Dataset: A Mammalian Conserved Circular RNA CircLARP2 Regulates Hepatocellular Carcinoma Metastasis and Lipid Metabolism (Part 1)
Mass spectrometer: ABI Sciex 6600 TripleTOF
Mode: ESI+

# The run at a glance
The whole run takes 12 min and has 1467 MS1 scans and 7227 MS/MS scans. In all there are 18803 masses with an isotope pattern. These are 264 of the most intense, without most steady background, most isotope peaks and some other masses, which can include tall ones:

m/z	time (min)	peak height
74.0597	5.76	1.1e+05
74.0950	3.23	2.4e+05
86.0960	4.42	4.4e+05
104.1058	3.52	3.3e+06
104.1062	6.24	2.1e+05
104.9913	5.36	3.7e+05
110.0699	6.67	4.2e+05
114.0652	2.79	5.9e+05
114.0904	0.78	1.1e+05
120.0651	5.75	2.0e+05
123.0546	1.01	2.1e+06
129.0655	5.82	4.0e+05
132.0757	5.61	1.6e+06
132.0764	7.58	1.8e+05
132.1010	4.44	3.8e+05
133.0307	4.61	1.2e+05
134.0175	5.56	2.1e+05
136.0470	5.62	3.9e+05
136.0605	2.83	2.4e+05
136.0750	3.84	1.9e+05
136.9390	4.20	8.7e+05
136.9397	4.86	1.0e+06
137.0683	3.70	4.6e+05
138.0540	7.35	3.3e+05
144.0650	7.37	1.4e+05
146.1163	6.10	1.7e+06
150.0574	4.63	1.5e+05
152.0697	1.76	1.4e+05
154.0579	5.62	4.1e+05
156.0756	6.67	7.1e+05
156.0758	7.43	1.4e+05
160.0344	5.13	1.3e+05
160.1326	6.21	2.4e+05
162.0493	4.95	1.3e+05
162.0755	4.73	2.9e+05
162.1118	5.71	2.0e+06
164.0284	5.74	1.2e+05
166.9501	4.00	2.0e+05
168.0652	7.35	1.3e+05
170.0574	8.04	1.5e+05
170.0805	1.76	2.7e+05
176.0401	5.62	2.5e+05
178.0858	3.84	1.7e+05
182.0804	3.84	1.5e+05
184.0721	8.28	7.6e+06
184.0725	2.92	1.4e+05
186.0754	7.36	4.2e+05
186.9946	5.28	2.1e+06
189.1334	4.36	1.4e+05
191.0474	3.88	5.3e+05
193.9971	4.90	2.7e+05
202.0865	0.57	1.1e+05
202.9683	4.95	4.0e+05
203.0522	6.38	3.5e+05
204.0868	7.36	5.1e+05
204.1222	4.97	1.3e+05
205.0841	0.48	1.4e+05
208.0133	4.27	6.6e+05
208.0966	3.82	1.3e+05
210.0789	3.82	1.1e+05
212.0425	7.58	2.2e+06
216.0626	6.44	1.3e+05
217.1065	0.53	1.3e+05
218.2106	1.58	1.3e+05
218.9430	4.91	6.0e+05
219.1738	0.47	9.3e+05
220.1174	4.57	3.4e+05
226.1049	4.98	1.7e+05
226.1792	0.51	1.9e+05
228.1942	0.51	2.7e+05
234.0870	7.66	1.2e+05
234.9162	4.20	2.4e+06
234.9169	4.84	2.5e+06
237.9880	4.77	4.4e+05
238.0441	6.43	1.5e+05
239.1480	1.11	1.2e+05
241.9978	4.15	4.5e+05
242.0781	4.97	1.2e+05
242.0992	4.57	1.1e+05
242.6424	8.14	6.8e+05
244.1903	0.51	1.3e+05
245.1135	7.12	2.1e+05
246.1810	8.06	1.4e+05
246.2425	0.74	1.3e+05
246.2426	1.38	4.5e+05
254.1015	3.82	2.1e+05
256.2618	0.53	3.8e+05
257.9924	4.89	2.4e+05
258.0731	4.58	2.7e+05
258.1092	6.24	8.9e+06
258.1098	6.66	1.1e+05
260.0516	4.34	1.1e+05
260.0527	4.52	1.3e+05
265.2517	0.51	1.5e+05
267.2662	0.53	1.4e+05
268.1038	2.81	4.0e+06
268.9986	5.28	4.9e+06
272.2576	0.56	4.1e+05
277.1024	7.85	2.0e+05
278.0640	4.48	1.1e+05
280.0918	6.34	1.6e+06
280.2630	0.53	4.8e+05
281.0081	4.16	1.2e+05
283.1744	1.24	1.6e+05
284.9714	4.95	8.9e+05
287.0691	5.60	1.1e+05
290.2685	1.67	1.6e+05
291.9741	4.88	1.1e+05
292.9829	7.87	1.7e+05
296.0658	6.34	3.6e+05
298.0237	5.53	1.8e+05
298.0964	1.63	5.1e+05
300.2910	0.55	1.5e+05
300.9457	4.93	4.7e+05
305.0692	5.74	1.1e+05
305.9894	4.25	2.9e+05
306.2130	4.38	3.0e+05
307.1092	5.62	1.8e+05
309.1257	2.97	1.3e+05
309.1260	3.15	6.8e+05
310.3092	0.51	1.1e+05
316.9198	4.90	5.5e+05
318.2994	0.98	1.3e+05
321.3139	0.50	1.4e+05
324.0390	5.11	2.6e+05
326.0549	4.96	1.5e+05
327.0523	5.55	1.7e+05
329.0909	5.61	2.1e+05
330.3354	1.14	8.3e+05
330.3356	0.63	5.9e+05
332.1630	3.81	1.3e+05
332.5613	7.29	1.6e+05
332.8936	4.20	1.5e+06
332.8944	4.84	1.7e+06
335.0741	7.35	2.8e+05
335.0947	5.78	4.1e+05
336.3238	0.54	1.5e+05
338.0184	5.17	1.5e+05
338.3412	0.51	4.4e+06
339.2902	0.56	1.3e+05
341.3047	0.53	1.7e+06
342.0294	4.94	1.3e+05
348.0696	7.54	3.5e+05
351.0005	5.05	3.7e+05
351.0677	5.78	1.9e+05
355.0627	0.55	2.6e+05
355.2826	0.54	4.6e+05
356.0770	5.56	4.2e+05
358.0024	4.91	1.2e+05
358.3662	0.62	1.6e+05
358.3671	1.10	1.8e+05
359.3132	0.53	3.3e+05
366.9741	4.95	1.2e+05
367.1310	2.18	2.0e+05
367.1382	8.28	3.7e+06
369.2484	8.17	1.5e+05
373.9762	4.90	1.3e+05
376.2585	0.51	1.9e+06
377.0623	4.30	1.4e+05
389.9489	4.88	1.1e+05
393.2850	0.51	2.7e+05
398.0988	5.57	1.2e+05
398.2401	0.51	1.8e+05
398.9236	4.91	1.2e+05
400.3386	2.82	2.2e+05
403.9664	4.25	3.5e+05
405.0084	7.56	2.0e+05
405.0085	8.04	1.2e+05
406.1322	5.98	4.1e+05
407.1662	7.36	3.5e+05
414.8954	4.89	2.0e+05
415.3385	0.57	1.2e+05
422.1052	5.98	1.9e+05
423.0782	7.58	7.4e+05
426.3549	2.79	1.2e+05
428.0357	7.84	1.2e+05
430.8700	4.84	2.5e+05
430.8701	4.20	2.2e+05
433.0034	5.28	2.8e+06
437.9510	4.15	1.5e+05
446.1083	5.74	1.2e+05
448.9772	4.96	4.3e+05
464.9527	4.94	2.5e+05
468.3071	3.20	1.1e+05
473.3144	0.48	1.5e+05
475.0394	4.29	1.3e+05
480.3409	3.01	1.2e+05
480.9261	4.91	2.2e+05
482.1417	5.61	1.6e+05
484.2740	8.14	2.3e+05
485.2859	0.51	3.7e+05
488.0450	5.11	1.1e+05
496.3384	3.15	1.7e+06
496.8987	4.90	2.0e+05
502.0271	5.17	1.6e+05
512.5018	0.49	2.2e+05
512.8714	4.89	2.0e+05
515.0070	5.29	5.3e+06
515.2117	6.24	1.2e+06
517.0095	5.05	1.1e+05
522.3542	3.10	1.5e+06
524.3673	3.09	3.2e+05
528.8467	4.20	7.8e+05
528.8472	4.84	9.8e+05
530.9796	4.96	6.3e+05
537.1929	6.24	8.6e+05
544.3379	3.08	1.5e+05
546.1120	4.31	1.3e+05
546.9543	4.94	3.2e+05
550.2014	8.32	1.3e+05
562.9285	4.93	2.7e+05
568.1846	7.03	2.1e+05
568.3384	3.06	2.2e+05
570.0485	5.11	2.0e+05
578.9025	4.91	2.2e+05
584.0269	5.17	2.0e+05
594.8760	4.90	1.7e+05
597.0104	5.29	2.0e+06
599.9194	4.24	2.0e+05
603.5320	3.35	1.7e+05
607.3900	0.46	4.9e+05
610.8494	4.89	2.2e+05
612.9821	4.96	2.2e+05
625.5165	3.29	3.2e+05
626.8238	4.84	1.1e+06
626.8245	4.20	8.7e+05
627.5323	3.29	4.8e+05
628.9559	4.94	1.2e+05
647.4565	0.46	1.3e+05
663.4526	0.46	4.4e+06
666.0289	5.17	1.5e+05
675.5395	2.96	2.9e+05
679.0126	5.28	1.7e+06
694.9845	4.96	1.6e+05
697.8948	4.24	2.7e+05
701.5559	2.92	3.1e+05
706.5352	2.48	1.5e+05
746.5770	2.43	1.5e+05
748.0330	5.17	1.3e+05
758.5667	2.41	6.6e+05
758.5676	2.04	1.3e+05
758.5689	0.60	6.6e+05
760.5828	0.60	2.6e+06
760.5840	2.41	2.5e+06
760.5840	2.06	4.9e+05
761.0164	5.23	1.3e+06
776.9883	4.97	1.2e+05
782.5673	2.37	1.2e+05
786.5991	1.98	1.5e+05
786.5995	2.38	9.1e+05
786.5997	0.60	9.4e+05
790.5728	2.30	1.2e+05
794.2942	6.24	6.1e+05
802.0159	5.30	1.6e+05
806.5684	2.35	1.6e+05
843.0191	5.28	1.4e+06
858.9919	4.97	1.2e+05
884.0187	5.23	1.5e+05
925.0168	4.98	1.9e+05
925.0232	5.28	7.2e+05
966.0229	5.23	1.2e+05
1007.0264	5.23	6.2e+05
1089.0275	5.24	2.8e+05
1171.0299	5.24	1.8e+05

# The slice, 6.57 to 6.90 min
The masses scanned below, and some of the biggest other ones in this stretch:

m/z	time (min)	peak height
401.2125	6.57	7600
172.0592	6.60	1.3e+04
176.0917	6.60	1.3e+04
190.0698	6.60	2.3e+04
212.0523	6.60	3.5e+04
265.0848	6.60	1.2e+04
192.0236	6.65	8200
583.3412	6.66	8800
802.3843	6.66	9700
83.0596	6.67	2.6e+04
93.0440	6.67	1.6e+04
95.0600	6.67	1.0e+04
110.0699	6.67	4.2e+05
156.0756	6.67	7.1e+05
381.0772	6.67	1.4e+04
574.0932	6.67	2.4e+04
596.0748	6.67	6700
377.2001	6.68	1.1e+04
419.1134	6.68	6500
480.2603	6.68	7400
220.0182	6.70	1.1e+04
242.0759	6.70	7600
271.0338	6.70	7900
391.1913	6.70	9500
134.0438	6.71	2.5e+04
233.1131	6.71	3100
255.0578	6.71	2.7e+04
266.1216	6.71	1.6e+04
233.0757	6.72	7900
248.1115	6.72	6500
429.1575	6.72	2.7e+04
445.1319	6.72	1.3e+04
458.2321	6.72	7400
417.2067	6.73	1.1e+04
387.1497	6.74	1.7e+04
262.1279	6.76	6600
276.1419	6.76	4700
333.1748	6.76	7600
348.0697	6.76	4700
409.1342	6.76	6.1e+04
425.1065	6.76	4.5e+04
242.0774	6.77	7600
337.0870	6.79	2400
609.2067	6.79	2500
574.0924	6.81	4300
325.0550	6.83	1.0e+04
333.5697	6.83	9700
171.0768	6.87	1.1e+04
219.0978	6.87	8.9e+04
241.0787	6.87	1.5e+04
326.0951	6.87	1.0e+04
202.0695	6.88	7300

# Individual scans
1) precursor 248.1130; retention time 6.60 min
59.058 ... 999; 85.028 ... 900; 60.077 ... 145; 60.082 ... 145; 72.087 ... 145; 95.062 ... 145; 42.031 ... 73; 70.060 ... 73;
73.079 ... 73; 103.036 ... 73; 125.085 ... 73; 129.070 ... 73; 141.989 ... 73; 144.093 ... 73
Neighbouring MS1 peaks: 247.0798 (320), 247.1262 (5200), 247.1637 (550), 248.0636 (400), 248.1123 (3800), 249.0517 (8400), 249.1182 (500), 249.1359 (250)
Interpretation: CAR 3:1;O2, C10H17NO6, [M+H]+; acylcarnitine by its class-specific fragments.
Peak assignments:
- 60.082: C3H10N+
- 85.028: C4H5O2+

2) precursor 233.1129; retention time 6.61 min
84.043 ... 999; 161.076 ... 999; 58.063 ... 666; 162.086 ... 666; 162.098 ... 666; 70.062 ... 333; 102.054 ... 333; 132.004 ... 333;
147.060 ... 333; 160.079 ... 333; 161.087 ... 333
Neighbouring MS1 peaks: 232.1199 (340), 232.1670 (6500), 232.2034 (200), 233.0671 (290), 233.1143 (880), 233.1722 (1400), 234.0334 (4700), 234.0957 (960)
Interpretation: Tentative composition C9H17N2O5+. The spectrum may be mixed.

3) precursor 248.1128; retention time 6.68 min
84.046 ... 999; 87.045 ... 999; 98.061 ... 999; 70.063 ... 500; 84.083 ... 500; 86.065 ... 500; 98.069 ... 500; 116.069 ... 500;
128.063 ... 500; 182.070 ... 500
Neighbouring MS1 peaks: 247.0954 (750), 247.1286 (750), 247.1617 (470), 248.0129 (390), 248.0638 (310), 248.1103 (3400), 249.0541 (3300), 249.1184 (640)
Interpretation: Composition C10H18NO6+; not identified further. This scan alone may not settle the call.

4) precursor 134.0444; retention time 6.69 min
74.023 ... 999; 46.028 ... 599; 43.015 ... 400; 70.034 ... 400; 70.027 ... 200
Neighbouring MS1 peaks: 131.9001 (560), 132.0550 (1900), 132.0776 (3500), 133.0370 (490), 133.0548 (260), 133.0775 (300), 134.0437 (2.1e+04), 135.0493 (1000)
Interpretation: [M+H]+ of C4H7NO4, probably Aspartic acid, NC(CC(=O)O)C(=O)O. Class: Carboxylic acids and derivatives.
Structure candidates for C4H7NO4 [M+H]+, most likely first:
- Aspartic acid, NC(CC(=O)O)C(=O)O: 71%
- other: 29%
Peak assignments:
- 46.028: CH4NO+
- 74.023: C2H4NO2+

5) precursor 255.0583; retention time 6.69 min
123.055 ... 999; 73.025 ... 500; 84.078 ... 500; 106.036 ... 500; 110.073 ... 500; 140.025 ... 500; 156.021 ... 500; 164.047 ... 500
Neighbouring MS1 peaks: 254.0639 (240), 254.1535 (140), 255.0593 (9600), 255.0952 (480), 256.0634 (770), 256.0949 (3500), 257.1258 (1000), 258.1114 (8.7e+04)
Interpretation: Tentative composition C8H12N2NaO6+. This ion alone may not settle the call.

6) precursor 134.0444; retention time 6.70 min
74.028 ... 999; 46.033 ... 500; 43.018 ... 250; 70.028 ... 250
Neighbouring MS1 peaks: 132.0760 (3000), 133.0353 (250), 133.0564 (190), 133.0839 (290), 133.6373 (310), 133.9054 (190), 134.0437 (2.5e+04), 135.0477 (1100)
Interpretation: Composition C4H8NO4+; not identified further. This scan alone may not settle the call. Some main peaks are unassigned, so the spectrum may be mixed.

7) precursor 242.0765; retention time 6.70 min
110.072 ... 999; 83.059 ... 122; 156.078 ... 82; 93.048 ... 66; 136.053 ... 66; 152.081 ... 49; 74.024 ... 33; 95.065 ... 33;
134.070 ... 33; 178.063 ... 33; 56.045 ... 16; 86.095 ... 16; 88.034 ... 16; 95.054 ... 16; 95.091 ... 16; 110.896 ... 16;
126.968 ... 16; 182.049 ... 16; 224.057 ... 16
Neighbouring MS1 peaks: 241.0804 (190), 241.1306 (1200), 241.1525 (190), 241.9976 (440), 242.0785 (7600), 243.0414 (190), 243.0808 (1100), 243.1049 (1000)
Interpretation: Likely formula C9H11N3O5 ([M+H]+, ion C9H12N3O5+). Class: Carboxylic acids and derivatives.
Structure candidates for C9H11N3O5 [M+H]+, most likely first:
- O=C(O)CC(=O)NC(Cc1cnc[nH]1)C(=O)O (in silico): 22%
- other: 78%
Peak assignments:
- 83.059: C4H7N2+
- 110.072: C5H8N3+
- 152.081: C7H10N3O+

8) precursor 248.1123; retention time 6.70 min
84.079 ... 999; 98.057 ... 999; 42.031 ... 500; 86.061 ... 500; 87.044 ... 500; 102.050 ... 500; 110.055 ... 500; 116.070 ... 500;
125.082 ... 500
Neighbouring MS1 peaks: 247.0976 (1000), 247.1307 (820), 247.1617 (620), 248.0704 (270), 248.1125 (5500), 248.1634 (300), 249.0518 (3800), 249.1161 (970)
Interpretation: Composition C10H18NO6+; not identified further. This scan alone may not settle the call.

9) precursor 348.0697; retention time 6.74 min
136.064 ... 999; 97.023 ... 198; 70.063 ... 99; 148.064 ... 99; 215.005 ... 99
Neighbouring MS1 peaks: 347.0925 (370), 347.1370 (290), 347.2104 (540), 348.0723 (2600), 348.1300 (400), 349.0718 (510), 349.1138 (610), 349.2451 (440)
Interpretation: Composition C10H15N5O7P+; not identified further.

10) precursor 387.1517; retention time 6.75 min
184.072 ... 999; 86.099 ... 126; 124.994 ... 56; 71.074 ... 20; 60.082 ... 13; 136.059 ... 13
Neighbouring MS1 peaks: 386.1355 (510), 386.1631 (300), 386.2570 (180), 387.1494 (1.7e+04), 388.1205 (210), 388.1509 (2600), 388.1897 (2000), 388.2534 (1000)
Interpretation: Composition C13H28N2O9P+; not identified further.
Structure candidates for C13H27N2O9P [M+H]+, most likely first:
- CC(=O)NC1C(OP(=O)([O-])OCC[N+](C)(C)C)OC(CO)C(O)C1O (in silico): 11%
- other: 89%
Peak assignments:
- 184.072: C5H15NO4P+

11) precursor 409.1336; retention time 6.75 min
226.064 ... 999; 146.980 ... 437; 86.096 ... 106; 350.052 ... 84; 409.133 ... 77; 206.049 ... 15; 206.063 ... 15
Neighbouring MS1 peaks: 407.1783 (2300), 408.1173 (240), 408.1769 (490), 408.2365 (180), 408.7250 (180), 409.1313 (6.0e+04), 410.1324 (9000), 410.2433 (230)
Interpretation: Comes out with scan 10, and together they fit one molecule, C13H27N2O9P, as [M+H]+ there and [M+Na]+ here. That would make the ion C13H27N2NaO9P+.
Structure candidates for C13H27N2O9P [M+Na]+, most likely first:
- CC(=O)NC1C(OP(=O)([O-])OCC[N+](C)(C)C)OC(CO)C(O)C1O (in silico): 15%
- other: 85%
Peak assignments:
- 86.096: C5H12N+
- 409.133: precursor

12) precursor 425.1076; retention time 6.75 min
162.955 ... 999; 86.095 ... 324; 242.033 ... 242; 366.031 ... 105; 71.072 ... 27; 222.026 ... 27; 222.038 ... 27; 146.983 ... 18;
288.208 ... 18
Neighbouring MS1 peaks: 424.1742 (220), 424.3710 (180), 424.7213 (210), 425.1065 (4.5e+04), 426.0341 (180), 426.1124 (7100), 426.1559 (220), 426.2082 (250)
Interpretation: Comes out with scan 11, and the two masses fit one molecule, C13H27N2O9P, as [M+Na]+ there and [M+K]+ here. The ion is then C13H27KN2O9P+.
Peak assignments:
- 242.033: C8H14KNO3P+

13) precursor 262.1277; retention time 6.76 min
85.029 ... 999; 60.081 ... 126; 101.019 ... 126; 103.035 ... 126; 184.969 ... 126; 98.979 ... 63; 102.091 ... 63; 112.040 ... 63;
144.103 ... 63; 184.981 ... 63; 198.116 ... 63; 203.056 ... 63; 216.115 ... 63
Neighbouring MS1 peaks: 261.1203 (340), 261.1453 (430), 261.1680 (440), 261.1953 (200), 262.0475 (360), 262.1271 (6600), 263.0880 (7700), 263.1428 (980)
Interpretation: Level 3: CAR 4:1;O2 | C11H19NO6 | [M+H]+.
Peak assignments:
- 60.081: C3H10N+
- 85.029: C4H5O2+
- 102.091: C5H12NO+
- 112.040: C5H6NO2+
- 203.056: C8H11O6+

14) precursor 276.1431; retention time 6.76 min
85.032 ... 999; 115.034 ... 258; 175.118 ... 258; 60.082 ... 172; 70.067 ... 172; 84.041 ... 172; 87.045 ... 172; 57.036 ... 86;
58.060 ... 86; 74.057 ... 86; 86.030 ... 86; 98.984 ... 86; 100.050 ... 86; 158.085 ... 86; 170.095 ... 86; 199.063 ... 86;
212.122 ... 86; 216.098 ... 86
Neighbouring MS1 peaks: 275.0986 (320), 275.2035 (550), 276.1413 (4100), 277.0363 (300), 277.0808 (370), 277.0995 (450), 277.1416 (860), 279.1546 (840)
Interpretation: Likely formula C12H21NO6 ([M+H]+, ion C12H22NO6+). Some main peaks are unassigned, so the spectrum may be mixed.

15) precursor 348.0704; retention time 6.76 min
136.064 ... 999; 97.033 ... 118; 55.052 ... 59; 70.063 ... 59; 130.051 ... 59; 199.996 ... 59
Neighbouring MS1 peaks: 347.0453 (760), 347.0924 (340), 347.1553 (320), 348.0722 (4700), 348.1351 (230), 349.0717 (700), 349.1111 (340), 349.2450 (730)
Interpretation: [M+H]+ of C10H14N5O7P; best candidate, uncertain: adenosine 5'-monophosphate, Nc1ncnc2c1ncn2C1OC(COP(=O)(O)O)C(O)C1O.

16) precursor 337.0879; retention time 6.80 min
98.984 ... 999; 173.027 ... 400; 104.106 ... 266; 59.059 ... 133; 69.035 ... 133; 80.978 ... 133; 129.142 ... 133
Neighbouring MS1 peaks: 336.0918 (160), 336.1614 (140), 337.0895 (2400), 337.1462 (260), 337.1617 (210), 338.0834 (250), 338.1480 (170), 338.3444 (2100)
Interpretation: Likely formula C9H21O11P ([M+H]+, ion C9H22O11P+). This scan alone may not settle the call.
Structure candidates for C9H21O11P [M+H]+, most likely first:
- O=P(O)(OCC(O)CO)OCC(O)C(O)C(O)C(O)CO (in silico): 14%
- other: 86%
Peak assignments:
- 69.035: C4H5O+
- 98.984: H4O4P+

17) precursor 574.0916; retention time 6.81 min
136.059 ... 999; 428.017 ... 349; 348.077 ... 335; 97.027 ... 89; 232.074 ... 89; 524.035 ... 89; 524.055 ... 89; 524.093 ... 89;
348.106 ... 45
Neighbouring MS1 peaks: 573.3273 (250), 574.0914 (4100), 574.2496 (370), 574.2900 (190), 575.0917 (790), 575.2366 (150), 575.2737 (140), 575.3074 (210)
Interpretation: Tentative composition C16H26N5O14P2+.
Structure candidates for C16H25N5O14P2 [M+H]+, most likely first:
- CC1OC(OP(=O)(O)OP(=O)(O)OCC2OC(n3cnc4c(N)ncnc43)C(O)C2O)C(O)C(O)C1O: 22%
- Nc1ncnc2c1ncn2C1OC(COP(=O)(O)OP(=O)(O)C2OC(CO)C(O)C(O)C2O)C(O)C1O: 5%
- other: 73%
Peak assignments:
- 136.059: C4H10NO4+
- 524.055: C15H20N5O12P2+

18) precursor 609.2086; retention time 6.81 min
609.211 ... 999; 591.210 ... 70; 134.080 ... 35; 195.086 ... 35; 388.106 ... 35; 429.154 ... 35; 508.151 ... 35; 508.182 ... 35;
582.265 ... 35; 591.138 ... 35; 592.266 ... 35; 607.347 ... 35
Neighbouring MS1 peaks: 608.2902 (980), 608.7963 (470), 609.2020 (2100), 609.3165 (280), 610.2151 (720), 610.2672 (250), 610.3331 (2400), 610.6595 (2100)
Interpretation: Tentative composition C22H38N2NaO16+. This scan alone may not settle the call.
Peak assignments:
- 134.080: C5H12NO3+
- 195.086: C7H15O6+
- 508.182: C17H34NO16+
- 609.211: precursor

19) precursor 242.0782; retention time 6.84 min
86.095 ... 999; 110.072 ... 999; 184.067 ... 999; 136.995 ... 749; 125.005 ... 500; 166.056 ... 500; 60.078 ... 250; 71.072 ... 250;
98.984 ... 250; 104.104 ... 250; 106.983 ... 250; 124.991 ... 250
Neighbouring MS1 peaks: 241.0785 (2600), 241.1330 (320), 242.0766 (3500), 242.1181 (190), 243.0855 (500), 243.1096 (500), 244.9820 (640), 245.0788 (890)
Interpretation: Composition C9H12N3O5+; not identified further. This scan alone may not settle the call. Some main peaks are unassigned, so the spectrum may be mixed.

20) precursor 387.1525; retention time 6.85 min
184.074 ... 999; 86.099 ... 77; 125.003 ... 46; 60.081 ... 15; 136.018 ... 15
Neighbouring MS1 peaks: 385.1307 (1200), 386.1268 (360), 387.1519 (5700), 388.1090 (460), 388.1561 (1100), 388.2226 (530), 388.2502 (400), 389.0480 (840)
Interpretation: Elutes with scan 11, and together they fit one molecule, C13H27N2O9P, as [M+Na]+ there and [M+H]+ here. So this ion is probably C13H28N2O9P+.
Structure candidates for C13H27N2O9P [M+H]+, most likely first:
- CC(=O)NC1C(OP(=O)([O-])OCC[N+](C)(C)C)OC(CO)C(O)C1O (in silico): 11%
- other: 89%
Peak assignments:
- 184.074: C5H15NO4P+

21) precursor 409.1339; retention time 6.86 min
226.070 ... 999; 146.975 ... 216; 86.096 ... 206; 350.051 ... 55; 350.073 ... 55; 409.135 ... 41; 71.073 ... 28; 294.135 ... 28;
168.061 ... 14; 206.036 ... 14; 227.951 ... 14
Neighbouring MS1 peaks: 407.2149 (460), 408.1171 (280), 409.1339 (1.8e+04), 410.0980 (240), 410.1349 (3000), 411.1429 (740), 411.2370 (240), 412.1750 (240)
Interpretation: Appears at about the same time as scan 10, and the two masses fit one molecule, C13H27N2O9P, as [M+H]+ there and [M+Na]+ here. That would make the ion C13H27N2NaO9P+.
Structure candidates for C13H27N2O9P [M+Na]+, most likely first:
- CC(=O)NC1C(OP(=O)([O-])OCC[N+](C)(C)C)OC(CO)C(O)C1O (in silico): 15%
- other: 85%
Peak assignments:
- 86.096: C5H12N+
- 226.070: C10H12NO5+
- 409.135: precursor

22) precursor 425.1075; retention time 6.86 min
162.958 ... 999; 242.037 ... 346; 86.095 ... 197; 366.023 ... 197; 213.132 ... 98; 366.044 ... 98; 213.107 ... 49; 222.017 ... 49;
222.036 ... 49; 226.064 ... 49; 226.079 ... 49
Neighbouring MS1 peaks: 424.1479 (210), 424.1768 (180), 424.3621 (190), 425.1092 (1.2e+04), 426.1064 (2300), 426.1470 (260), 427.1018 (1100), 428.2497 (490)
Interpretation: Comes out with scan 11, and together they fit one molecule, C13H27N2O9P, as [M+Na]+ there and [M+K]+ here. The ion is then C13H27KN2O9P+.
Peak assignments:
- 213.107: C6H17N2O6+

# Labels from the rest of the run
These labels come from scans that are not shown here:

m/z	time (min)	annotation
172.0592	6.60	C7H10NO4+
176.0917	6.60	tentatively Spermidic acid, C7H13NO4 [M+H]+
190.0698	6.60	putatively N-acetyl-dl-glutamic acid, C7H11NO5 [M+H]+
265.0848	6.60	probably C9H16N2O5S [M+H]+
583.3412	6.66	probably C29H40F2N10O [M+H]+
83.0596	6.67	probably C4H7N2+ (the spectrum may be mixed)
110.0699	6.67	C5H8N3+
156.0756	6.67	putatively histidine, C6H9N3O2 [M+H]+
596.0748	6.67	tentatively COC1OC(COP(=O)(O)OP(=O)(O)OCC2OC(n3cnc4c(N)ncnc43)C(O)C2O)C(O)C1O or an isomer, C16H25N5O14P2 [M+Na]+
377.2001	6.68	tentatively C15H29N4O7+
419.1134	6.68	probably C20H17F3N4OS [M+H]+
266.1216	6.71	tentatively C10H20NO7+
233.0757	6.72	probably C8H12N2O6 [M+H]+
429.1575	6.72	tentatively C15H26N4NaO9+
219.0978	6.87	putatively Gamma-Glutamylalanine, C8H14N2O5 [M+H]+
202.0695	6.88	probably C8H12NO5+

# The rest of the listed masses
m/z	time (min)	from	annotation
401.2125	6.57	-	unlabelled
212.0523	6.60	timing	probably [M+Na]+ of the molecule that gives 190.0698 (putatively N-acetyl-dl-glutamic acid)
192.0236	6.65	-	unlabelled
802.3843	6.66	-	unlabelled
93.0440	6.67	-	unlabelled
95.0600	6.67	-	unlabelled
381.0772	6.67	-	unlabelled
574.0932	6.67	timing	probably [M+H]+ of the molecule that gives 596.0748 (C16H25N5O14P2)
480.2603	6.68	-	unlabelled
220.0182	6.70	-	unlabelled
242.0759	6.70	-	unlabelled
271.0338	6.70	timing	probably [M+K]+ of the molecule that gives 233.0757 (C8H12N2O6)
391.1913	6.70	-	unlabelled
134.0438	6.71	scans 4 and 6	likely Aspartic acid, C4H7NO4 [M+H]+
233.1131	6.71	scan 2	tentatively C9H17N2O5+ (the spectrum may be mixed)
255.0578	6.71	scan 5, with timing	probably [M+Na]+ of the molecule that gives 233.0757 (C8H12N2O6)
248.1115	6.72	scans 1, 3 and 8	CAR 3:1;O2, C10H17NO6 [M+H]+
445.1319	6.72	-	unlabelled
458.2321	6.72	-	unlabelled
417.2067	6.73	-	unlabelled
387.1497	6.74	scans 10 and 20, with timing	probably [M+H]+ of the molecule that gives 409.1342 (C13H27N2O9P)
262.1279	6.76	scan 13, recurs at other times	CAR 4:1;O2, C11H19NO6 [M+H]+ (perhaps background, or a peak's tail)
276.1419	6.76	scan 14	probably C12H21NO6 [M+H]+ (the spectrum may be mixed)
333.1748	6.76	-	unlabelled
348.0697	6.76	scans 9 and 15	tentatively adenosine 5'-monophosphate, C10H14N5O7P [M+H]+
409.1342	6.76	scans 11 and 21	probably C13H27N2O9P [M+Na]+
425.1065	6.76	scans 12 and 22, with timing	probably [M+K]+ of the molecule that gives 409.1342 (C13H27N2O9P)
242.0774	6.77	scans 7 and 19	probably C9H11N3O5 [M+H]+
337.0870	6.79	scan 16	probably C9H21O11P [M+H]+
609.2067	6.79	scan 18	tentatively C22H38N2NaO16+
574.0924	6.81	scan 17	tentatively C16H26N5O14P2+
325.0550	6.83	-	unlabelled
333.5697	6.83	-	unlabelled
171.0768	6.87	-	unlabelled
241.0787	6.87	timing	probably [M+Na]+ of the molecule that gives 219.0978 (putatively Gamma-Glutamylalanine)
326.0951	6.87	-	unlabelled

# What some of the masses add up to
- At 6.60 min, 2 masses probably come from one molecule, putatively N-acetyl-dl-glutamic acid (C7H11NO5): 190.0698 [M+H]+ and 212.0523 [M+Na]+.
- At 6.67 min, 2 masses probably come from one molecule, tentatively COC1OC(COP(=O)(O)OP(=O)(O)OCC2OC(n3cnc4c(N)ncnc43)C(O)C2O)C(O)C1O or an isomer (C16H25N5O14P2): 596.0748 [M+Na]+ and 574.0932 [M+H]+.
- At 6.72 min, 3 masses probably come from one molecule, C8H12N2O6: 233.0757 [M+H]+, 255.0578 [M+Na]+ and 271.0338 [M+K]+.
- At 6.76 min, 3 masses probably come from one molecule, C13H27N2O9P: 409.1342 [M+Na]+, 387.1497 [M+H]+ and 425.1065 [M+K]+.
- At 6.87 min, 2 masses probably come from one molecule, putatively Gamma-Glutamylalanine (C8H14N2O5): 219.0978 [M+H]+ and 241.0787 [M+Na]+.